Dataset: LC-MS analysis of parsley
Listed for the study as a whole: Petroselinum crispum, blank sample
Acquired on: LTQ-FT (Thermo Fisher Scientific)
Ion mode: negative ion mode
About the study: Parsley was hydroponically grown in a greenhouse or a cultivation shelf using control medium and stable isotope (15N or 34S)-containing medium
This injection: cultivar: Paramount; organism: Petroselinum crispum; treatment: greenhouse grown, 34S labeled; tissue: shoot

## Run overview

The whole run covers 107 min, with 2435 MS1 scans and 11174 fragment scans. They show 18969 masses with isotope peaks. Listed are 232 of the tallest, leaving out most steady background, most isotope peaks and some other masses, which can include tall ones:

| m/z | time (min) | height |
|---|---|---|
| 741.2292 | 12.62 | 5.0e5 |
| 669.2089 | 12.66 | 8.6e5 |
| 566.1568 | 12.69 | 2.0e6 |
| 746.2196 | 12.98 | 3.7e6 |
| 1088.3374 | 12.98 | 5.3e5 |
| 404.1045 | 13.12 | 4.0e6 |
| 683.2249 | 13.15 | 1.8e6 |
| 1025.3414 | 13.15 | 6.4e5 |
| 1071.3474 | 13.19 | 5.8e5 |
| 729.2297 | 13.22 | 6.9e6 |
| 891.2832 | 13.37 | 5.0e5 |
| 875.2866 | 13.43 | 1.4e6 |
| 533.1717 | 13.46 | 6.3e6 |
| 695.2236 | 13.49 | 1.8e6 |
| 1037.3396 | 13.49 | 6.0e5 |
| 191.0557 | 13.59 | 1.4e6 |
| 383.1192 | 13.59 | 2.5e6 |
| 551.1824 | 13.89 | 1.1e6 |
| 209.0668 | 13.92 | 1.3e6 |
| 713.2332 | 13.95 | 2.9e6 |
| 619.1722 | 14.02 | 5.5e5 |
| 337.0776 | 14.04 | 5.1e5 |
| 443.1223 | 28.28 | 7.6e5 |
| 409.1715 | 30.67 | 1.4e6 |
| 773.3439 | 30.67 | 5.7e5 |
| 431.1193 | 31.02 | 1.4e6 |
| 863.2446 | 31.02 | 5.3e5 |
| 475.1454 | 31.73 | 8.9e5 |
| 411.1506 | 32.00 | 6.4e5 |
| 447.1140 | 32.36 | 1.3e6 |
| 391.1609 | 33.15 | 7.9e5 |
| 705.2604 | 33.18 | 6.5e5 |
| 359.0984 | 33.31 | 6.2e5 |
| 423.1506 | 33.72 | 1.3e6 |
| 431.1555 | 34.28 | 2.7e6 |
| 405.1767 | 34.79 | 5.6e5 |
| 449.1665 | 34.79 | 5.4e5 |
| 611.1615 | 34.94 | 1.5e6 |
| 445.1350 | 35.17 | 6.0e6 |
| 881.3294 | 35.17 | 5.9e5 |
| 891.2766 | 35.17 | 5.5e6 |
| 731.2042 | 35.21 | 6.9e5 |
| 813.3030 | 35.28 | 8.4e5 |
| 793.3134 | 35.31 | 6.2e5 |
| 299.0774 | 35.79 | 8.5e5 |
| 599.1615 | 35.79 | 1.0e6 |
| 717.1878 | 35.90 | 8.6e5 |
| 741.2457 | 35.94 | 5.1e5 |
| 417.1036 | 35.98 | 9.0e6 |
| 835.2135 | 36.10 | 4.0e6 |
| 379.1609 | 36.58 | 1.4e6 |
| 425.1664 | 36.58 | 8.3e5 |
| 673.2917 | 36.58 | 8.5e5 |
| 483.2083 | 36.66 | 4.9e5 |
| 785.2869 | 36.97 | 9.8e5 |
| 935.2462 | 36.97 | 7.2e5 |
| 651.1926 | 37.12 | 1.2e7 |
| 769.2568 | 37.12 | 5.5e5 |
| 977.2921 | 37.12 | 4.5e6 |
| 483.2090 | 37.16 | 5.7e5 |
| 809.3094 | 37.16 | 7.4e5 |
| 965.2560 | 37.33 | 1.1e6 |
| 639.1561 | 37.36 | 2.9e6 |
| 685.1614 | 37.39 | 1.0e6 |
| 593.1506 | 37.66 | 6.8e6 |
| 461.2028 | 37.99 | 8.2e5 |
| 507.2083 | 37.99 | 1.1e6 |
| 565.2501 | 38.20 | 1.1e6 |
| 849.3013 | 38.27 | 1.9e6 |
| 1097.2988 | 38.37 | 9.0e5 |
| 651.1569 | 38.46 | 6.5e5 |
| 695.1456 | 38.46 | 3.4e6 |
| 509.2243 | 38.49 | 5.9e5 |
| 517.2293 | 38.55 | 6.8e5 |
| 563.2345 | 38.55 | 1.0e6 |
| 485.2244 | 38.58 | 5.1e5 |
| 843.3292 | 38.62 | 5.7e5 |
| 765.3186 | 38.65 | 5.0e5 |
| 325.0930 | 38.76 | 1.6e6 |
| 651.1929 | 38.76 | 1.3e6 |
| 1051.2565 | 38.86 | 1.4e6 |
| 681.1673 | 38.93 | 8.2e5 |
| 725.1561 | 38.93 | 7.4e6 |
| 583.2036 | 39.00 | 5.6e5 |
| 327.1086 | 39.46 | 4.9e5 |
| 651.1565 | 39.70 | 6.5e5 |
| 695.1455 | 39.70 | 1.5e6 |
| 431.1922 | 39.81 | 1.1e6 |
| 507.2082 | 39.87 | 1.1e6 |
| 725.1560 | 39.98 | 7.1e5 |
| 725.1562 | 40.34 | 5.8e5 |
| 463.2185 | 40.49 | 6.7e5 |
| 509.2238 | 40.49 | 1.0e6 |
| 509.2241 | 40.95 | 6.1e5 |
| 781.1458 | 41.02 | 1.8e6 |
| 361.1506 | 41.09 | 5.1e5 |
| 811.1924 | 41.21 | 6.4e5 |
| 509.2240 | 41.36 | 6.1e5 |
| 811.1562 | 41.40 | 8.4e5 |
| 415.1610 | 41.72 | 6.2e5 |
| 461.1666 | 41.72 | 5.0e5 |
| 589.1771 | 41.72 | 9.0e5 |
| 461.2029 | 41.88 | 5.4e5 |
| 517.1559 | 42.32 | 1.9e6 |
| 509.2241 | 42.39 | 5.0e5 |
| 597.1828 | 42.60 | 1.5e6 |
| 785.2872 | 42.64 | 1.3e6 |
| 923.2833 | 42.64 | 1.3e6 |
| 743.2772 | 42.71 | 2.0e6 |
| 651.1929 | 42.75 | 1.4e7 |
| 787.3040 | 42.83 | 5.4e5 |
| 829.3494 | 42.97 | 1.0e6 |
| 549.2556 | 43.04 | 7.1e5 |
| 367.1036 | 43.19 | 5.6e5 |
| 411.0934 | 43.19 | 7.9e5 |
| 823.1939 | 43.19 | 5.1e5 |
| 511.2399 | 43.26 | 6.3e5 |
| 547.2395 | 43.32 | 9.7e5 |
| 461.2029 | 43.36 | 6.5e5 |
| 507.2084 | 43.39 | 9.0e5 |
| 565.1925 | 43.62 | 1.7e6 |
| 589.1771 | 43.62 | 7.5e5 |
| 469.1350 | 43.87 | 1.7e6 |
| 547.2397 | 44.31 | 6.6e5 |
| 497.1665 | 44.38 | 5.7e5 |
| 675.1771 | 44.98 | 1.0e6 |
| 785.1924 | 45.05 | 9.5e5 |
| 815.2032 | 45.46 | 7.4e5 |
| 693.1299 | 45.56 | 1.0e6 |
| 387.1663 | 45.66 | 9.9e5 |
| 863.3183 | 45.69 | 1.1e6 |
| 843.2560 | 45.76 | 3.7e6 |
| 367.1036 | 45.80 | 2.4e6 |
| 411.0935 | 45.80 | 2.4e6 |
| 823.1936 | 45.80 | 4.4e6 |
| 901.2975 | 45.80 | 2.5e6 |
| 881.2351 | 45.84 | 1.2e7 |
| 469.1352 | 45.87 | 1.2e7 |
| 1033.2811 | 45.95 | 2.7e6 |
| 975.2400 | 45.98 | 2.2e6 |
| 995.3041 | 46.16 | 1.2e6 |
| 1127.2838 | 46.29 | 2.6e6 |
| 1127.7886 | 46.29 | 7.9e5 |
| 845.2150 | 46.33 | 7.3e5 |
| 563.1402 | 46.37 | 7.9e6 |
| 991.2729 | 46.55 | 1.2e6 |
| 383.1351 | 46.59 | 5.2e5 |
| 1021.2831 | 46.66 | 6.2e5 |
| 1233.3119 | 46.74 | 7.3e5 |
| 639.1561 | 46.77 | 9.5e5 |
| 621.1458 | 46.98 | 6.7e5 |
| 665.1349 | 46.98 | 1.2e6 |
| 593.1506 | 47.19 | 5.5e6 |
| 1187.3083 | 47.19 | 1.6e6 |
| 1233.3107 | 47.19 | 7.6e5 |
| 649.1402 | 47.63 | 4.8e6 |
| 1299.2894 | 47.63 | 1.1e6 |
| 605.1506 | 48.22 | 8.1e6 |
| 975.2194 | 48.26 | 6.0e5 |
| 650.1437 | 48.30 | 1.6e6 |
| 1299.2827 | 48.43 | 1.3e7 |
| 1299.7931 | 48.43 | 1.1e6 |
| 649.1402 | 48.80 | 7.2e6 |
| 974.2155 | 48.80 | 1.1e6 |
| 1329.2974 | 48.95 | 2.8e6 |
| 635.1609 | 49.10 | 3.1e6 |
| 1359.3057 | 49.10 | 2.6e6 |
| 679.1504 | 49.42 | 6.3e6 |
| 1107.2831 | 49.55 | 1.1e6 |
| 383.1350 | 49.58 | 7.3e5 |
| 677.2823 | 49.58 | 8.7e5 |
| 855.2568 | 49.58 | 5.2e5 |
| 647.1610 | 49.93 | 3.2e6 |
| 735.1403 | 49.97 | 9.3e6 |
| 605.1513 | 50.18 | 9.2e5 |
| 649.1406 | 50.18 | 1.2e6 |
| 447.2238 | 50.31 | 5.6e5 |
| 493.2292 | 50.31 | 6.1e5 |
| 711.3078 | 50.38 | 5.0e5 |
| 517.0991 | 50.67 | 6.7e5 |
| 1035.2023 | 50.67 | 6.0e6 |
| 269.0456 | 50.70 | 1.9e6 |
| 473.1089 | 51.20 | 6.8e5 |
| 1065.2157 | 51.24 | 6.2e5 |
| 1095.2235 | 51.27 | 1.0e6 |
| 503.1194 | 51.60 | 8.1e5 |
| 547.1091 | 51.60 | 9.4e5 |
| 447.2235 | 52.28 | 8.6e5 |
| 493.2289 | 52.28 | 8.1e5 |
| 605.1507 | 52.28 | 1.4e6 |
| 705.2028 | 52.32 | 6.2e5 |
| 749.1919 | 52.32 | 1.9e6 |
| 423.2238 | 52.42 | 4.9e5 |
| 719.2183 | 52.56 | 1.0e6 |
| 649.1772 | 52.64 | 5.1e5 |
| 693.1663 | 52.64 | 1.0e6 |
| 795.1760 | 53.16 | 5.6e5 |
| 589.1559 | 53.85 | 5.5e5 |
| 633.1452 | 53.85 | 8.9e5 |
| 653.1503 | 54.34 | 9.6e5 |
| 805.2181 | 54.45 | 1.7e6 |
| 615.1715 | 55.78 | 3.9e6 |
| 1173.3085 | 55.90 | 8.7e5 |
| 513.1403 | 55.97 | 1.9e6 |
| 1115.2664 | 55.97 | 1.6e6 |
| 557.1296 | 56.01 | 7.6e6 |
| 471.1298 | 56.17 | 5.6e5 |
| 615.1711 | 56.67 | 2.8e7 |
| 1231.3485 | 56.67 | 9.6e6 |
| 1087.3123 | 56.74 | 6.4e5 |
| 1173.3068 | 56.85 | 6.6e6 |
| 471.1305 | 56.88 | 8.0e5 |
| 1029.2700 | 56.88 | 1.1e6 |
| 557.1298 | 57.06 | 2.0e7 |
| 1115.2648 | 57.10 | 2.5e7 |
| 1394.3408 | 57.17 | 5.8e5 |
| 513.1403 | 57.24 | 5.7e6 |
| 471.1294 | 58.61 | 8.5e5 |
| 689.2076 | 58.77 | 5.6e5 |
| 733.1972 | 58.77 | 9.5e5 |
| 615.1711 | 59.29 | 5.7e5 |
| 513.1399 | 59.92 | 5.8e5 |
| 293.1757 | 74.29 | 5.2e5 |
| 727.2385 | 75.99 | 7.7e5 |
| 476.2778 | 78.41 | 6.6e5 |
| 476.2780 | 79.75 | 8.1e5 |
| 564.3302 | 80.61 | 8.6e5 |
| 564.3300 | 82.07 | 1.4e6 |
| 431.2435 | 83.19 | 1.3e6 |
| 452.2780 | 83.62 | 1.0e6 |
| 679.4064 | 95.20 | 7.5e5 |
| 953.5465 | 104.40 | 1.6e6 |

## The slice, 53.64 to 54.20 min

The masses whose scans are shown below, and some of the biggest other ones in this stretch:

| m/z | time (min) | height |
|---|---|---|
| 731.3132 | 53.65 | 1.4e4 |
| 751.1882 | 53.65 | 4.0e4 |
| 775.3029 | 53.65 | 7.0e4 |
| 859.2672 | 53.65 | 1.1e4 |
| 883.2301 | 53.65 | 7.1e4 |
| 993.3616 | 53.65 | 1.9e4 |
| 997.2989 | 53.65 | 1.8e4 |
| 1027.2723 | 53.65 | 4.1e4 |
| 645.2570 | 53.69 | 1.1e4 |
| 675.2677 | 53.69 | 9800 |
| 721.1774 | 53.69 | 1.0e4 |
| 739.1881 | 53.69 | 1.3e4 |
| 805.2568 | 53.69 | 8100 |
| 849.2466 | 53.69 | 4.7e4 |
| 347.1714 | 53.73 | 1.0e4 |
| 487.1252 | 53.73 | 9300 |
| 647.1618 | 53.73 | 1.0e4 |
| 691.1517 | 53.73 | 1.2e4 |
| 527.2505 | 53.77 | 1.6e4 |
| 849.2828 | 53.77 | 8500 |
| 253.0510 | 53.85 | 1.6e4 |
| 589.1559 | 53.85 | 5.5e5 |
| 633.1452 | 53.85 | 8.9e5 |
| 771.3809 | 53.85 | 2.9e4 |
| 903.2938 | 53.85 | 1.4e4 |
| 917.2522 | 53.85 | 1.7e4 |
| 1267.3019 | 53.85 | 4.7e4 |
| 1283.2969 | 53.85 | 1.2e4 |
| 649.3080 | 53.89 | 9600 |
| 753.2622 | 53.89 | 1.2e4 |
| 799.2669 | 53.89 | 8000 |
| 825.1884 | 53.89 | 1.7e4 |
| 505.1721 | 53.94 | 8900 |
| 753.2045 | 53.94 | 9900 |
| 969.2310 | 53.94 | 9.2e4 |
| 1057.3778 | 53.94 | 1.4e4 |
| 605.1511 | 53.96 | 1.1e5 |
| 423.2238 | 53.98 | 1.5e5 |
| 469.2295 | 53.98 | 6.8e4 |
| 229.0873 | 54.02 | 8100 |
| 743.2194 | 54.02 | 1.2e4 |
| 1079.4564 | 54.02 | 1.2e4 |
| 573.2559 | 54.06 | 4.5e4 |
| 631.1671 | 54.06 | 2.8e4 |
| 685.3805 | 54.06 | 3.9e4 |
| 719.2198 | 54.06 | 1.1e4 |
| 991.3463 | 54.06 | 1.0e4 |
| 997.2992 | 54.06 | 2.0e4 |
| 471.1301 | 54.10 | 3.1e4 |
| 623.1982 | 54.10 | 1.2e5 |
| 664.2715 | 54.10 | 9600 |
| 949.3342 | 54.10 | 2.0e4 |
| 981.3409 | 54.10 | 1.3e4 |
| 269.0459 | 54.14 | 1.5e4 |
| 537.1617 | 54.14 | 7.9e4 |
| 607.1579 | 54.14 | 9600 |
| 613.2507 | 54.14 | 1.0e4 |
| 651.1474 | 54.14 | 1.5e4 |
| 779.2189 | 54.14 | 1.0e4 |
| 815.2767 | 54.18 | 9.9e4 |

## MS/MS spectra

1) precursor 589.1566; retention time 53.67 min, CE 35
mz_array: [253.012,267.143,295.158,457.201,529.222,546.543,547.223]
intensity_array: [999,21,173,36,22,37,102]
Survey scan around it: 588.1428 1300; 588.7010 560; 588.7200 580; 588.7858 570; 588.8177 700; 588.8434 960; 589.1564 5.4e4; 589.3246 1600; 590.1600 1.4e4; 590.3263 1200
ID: The ion is C28H29O14-. This scan alone may not settle the call.

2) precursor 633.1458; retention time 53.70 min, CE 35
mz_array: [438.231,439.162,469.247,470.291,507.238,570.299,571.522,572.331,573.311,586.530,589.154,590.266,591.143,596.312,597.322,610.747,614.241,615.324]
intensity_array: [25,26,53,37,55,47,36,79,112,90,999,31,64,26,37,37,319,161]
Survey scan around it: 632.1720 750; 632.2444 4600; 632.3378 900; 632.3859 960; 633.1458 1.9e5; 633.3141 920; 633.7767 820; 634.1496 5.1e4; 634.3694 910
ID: Best ion formula, uncertain: C29H29O16-. Estimated probability 0.54.
Peak formulas, by exact mass:
m/z 589.154 C28H29O14- loss of CO2

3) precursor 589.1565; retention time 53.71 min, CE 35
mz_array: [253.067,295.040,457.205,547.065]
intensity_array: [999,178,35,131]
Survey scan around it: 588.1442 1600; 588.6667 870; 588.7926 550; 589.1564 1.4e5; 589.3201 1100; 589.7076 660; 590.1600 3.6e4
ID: Appears at about the same time as scan 2, which has this ion among its fragments, so it may be a piece broken off in the ion source. Going by this scan only: Ion C28H29O14-, likely [M-H]- of C28H30O14; structure open. This scan alone may not settle the call. Estimated probability 0.89.

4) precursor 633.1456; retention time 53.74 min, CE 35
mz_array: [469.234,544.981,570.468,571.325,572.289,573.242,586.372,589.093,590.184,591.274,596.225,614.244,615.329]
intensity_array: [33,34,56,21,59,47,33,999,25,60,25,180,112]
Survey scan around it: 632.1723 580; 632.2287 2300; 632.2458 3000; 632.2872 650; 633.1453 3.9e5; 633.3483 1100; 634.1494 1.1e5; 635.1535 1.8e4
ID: Best ion formula, uncertain: C29H29O16-. This scan alone may not settle the call. Much of the strong signal is not assigned to this ion.

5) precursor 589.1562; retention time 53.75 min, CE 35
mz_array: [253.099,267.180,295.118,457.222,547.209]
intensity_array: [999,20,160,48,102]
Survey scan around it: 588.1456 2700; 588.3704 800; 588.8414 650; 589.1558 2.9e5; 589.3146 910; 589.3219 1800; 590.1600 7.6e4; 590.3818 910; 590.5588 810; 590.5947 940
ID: Comes out with scan 2, which has this ion among its fragments, so it may be a piece formed before the scan. Going by this scan only: The ion is C28H29O14-. This scan alone may not settle the call. Much of the strong signal is not assigned to this ion.

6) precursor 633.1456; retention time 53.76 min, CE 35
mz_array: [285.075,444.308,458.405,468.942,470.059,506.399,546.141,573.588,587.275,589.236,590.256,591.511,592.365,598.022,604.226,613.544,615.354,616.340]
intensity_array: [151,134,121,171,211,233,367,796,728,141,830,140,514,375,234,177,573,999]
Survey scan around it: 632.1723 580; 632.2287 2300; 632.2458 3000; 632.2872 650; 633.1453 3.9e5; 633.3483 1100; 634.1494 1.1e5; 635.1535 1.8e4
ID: Best ion formula, uncertain: C29H29O16-. This scan alone may not settle the call. Much of the strong signal is not assigned to this ion.

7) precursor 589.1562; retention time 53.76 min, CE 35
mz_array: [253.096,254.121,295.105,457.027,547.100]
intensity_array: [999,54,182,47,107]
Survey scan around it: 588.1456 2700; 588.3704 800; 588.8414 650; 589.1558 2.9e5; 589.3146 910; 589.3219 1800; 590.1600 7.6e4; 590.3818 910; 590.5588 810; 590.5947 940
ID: Appears at about the same time as scan 2, which has this ion among its fragments, so it may be a piece broken off in the ion source. From this scan alone: The ion is C28H29O14-. This scan alone may not settle the call. Much of the strong signal is not assigned to this ion.

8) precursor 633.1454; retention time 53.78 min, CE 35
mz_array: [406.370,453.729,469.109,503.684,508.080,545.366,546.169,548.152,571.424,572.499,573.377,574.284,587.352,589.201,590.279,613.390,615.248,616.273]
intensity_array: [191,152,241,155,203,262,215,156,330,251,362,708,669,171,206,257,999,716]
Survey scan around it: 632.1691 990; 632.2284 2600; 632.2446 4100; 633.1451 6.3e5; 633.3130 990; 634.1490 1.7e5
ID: Best ion formula, uncertain: C29H29O16-. This scan alone may not settle the call. Much of the strong signal is not assigned to this ion.

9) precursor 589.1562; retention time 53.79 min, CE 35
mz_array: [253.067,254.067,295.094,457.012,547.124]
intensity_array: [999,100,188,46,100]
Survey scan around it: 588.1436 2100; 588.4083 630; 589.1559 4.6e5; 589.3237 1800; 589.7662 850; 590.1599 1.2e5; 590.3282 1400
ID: Elutes with scan 2, which has this ion among its fragments, so it may be a piece formed before the scan. Going by this scan only: Ion C28H29O14-, likely [M-H]- of C28H30O14; structure open. This scan alone may not settle the call. Estimated probability 0.92.

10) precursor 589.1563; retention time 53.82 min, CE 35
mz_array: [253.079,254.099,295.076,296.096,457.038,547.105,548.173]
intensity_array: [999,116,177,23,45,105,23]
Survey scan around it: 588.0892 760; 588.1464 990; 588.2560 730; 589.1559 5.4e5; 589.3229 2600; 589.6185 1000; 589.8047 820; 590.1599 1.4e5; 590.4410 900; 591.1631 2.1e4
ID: Appears at about the same time as scan 2, which has this ion among its fragments, so it may be a piece formed before the scan. From this scan alone: The ion is C28H29O14-. This scan alone may not settle the call. Much of the strong signal is not assigned to this ion.

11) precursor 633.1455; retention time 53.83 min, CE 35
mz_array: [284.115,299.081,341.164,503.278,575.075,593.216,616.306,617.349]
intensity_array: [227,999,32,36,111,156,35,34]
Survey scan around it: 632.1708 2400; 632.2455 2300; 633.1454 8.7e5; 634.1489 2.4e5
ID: Best ion formula, uncertain: C29H29O16-. This scan alone may not settle the call. Much of the strong signal is not assigned to this ion.

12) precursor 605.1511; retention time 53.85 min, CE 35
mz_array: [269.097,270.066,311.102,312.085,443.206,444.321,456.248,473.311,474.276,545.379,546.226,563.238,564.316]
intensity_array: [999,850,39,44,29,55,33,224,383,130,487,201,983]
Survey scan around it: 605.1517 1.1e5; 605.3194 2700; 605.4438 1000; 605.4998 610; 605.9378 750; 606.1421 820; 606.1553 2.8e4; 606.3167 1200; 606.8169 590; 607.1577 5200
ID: The ion is C28H29O15-. This scan alone may not settle the call. Much of the strong signal is not assigned to this ion.

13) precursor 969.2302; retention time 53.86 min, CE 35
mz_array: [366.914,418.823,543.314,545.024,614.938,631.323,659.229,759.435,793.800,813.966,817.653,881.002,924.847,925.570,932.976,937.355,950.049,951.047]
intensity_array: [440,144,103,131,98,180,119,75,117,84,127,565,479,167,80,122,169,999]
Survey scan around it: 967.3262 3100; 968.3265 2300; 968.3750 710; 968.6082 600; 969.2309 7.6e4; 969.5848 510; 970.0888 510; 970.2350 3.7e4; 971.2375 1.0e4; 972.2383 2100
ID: Best ion formula, uncertain: C45H45O24-. Much of the strong signal is not assigned to this ion.

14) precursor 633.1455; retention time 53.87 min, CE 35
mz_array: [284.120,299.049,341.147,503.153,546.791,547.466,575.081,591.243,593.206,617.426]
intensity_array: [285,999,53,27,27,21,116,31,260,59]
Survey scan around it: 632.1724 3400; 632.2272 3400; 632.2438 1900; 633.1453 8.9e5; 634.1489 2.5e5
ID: Best ion formula, uncertain: C29H29O16-. Estimated probability 0.55.
Peak formulas, by exact mass:
m/z 284.120 C21H16O-•

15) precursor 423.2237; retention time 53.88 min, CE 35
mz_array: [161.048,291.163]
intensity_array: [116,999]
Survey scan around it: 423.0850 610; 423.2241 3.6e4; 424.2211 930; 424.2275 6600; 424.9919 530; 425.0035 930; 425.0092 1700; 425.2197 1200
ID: Tentative formulas, best first: C20H31N4O6- 0.16.

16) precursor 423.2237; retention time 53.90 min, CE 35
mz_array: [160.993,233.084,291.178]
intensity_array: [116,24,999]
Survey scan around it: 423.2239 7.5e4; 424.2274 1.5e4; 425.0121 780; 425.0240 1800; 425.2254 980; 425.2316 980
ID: Best ion formula, uncertain: C19H35O10-. Much of the strong signal is not assigned to this ion.

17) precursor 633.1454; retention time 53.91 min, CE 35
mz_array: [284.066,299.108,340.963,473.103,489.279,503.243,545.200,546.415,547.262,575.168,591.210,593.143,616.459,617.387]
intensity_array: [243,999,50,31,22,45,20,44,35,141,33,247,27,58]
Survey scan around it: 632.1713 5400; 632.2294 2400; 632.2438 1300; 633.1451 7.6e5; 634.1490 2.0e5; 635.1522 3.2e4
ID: Best ion formula, uncertain: C29H29O16-. This scan alone may not settle the call. Estimated probability 0.89.
Peak formulas, by exact mass:
m/z 299.108 C21H15O2-

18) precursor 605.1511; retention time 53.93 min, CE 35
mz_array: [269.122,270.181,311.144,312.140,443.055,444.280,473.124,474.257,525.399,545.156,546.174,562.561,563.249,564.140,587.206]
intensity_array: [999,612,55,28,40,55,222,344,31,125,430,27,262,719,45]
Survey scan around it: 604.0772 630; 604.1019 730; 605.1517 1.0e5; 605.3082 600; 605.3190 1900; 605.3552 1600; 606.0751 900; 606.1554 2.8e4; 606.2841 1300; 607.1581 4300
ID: The ion is C28H29O15-. This scan alone may not settle the call. Much of the strong signal is not assigned to this ion.

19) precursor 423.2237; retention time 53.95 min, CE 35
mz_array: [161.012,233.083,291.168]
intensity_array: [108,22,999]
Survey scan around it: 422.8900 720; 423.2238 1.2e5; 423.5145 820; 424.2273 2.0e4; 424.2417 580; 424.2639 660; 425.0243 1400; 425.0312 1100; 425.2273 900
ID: The ion is C19H35O10-. This scan alone may not settle the call.

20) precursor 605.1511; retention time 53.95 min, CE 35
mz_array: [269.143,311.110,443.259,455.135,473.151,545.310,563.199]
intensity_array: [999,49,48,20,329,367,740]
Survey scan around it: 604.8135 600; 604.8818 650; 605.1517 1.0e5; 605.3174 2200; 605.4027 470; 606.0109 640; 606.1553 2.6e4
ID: The ion is C28H29O15-. This scan alone may not settle the call. Much of the strong signal is not assigned to this ion.

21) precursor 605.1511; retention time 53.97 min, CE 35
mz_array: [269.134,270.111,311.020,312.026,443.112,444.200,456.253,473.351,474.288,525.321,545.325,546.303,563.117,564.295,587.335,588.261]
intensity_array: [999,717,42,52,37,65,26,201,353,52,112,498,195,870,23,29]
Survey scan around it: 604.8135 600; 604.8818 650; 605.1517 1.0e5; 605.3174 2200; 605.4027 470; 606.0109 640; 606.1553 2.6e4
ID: The ion is C28H29O15-. This scan alone may not settle the call. Much of the strong signal is not assigned to this ion.

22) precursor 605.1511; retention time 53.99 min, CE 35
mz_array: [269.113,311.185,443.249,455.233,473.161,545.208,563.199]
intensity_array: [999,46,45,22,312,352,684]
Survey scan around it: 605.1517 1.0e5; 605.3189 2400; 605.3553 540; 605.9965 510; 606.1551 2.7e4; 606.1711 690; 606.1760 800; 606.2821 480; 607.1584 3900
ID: The ion is C28H29O15-. This scan alone may not settle the call. Much of the strong signal is not assigned to this ion.

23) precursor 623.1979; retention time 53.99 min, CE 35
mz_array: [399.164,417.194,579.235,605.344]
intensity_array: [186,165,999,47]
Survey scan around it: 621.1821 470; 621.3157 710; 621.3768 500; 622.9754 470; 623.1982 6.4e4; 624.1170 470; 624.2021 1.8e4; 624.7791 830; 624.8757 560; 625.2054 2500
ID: Best ion formula, uncertain: C29H35O15-. This scan alone may not settle the call. Much of the strong signal is not assigned to this ion.

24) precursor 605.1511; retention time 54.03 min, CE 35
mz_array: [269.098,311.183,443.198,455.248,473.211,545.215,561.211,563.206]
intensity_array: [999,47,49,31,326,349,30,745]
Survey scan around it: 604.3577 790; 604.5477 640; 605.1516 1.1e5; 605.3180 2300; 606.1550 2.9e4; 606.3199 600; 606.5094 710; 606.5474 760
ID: The ion is C28H29O15-. This scan alone may not settle the call. Much of the strong signal is not assigned to this ion.

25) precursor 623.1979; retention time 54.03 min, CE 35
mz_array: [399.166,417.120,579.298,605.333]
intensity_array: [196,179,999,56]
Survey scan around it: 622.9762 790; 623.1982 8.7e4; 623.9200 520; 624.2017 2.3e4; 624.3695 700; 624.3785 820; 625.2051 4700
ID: Best ion formula, uncertain: C29H35O15-. Much of the strong signal is not assigned to this ion.

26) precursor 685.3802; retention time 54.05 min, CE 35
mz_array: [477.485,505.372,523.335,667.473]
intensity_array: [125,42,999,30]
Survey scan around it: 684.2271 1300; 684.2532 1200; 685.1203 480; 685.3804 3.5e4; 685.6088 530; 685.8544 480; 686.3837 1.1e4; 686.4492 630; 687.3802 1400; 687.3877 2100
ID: Best ion formula, uncertain: C35H57O13-.

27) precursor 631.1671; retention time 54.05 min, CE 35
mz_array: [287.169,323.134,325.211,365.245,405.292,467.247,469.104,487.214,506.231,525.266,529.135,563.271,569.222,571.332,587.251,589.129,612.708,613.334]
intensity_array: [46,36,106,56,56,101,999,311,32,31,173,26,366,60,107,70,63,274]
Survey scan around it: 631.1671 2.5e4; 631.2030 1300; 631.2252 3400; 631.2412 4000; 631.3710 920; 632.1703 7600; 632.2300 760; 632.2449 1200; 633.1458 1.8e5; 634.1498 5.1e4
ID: Tentative formulas, best first: C22H37N2O15P2- 0.15.

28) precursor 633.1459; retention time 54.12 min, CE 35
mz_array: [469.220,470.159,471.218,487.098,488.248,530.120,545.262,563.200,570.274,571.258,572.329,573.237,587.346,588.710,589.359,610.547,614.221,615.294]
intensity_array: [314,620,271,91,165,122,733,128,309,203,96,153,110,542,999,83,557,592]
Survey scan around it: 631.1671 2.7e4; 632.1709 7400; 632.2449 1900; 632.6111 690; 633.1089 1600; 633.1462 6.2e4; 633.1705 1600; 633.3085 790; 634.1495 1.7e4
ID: Best ion formula, uncertain: C29H29O16-. This scan alone may not settle the call. Much of the strong signal is not assigned to this ion.

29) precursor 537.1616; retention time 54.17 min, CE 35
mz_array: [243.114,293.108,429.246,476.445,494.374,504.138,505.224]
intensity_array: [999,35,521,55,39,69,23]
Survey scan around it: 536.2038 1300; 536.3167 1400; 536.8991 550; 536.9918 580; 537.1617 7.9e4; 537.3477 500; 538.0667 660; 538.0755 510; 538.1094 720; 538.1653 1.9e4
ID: Best ion formula, uncertain: C25H29O13-. This scan alone may not settle the call. Much of the strong signal is not assigned to this ion.

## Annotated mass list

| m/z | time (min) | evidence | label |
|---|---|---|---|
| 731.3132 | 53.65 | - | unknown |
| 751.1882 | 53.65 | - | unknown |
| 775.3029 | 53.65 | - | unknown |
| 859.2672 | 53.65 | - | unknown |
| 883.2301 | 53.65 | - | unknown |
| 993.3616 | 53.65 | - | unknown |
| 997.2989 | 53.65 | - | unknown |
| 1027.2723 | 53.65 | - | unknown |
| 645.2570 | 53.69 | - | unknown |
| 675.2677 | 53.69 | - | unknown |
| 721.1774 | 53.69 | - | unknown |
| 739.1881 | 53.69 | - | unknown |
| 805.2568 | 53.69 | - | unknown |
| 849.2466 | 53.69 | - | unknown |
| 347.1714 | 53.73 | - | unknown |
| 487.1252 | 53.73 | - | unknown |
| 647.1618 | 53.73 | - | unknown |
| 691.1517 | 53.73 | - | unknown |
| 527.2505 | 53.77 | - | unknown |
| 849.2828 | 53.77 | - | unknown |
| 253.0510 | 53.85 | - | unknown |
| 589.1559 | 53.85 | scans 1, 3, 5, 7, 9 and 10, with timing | C28H29O14-, probably an in-source fragment of the molecule that gives 633.1452 (tentatively C29H29O16-) |
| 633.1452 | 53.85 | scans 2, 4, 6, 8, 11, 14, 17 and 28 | tentatively C29H29O16- |
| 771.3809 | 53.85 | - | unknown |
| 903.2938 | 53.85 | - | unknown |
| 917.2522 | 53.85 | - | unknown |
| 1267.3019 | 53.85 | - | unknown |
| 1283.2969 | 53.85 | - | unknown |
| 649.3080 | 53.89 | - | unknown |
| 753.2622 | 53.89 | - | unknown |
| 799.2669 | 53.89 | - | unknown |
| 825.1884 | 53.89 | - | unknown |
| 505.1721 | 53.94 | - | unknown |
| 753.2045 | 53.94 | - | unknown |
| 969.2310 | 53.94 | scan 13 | tentatively C45H45O24- (the spectrum may be mixed) |
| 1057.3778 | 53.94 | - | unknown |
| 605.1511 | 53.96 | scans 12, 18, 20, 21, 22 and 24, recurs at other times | probably C28H29O15- (the spectrum may be mixed) (perhaps background, or a peak's tail) |
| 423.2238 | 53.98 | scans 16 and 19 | tentatively C19H35O10- (the spectrum may be mixed) |
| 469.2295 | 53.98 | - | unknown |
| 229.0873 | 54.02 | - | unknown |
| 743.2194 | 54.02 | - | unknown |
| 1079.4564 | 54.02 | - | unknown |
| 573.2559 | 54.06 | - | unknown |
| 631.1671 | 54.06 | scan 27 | unknown |
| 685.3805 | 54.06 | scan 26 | tentatively C35H57O13- |
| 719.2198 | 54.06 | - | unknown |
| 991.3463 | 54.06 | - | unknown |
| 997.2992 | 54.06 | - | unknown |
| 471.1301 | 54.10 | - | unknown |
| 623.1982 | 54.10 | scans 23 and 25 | tentatively C29H35O15- (the spectrum may be mixed) |
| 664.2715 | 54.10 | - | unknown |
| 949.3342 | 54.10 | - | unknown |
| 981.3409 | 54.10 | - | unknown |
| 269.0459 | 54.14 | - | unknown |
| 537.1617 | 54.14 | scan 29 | tentatively C25H29O13- (the spectrum may be mixed) |
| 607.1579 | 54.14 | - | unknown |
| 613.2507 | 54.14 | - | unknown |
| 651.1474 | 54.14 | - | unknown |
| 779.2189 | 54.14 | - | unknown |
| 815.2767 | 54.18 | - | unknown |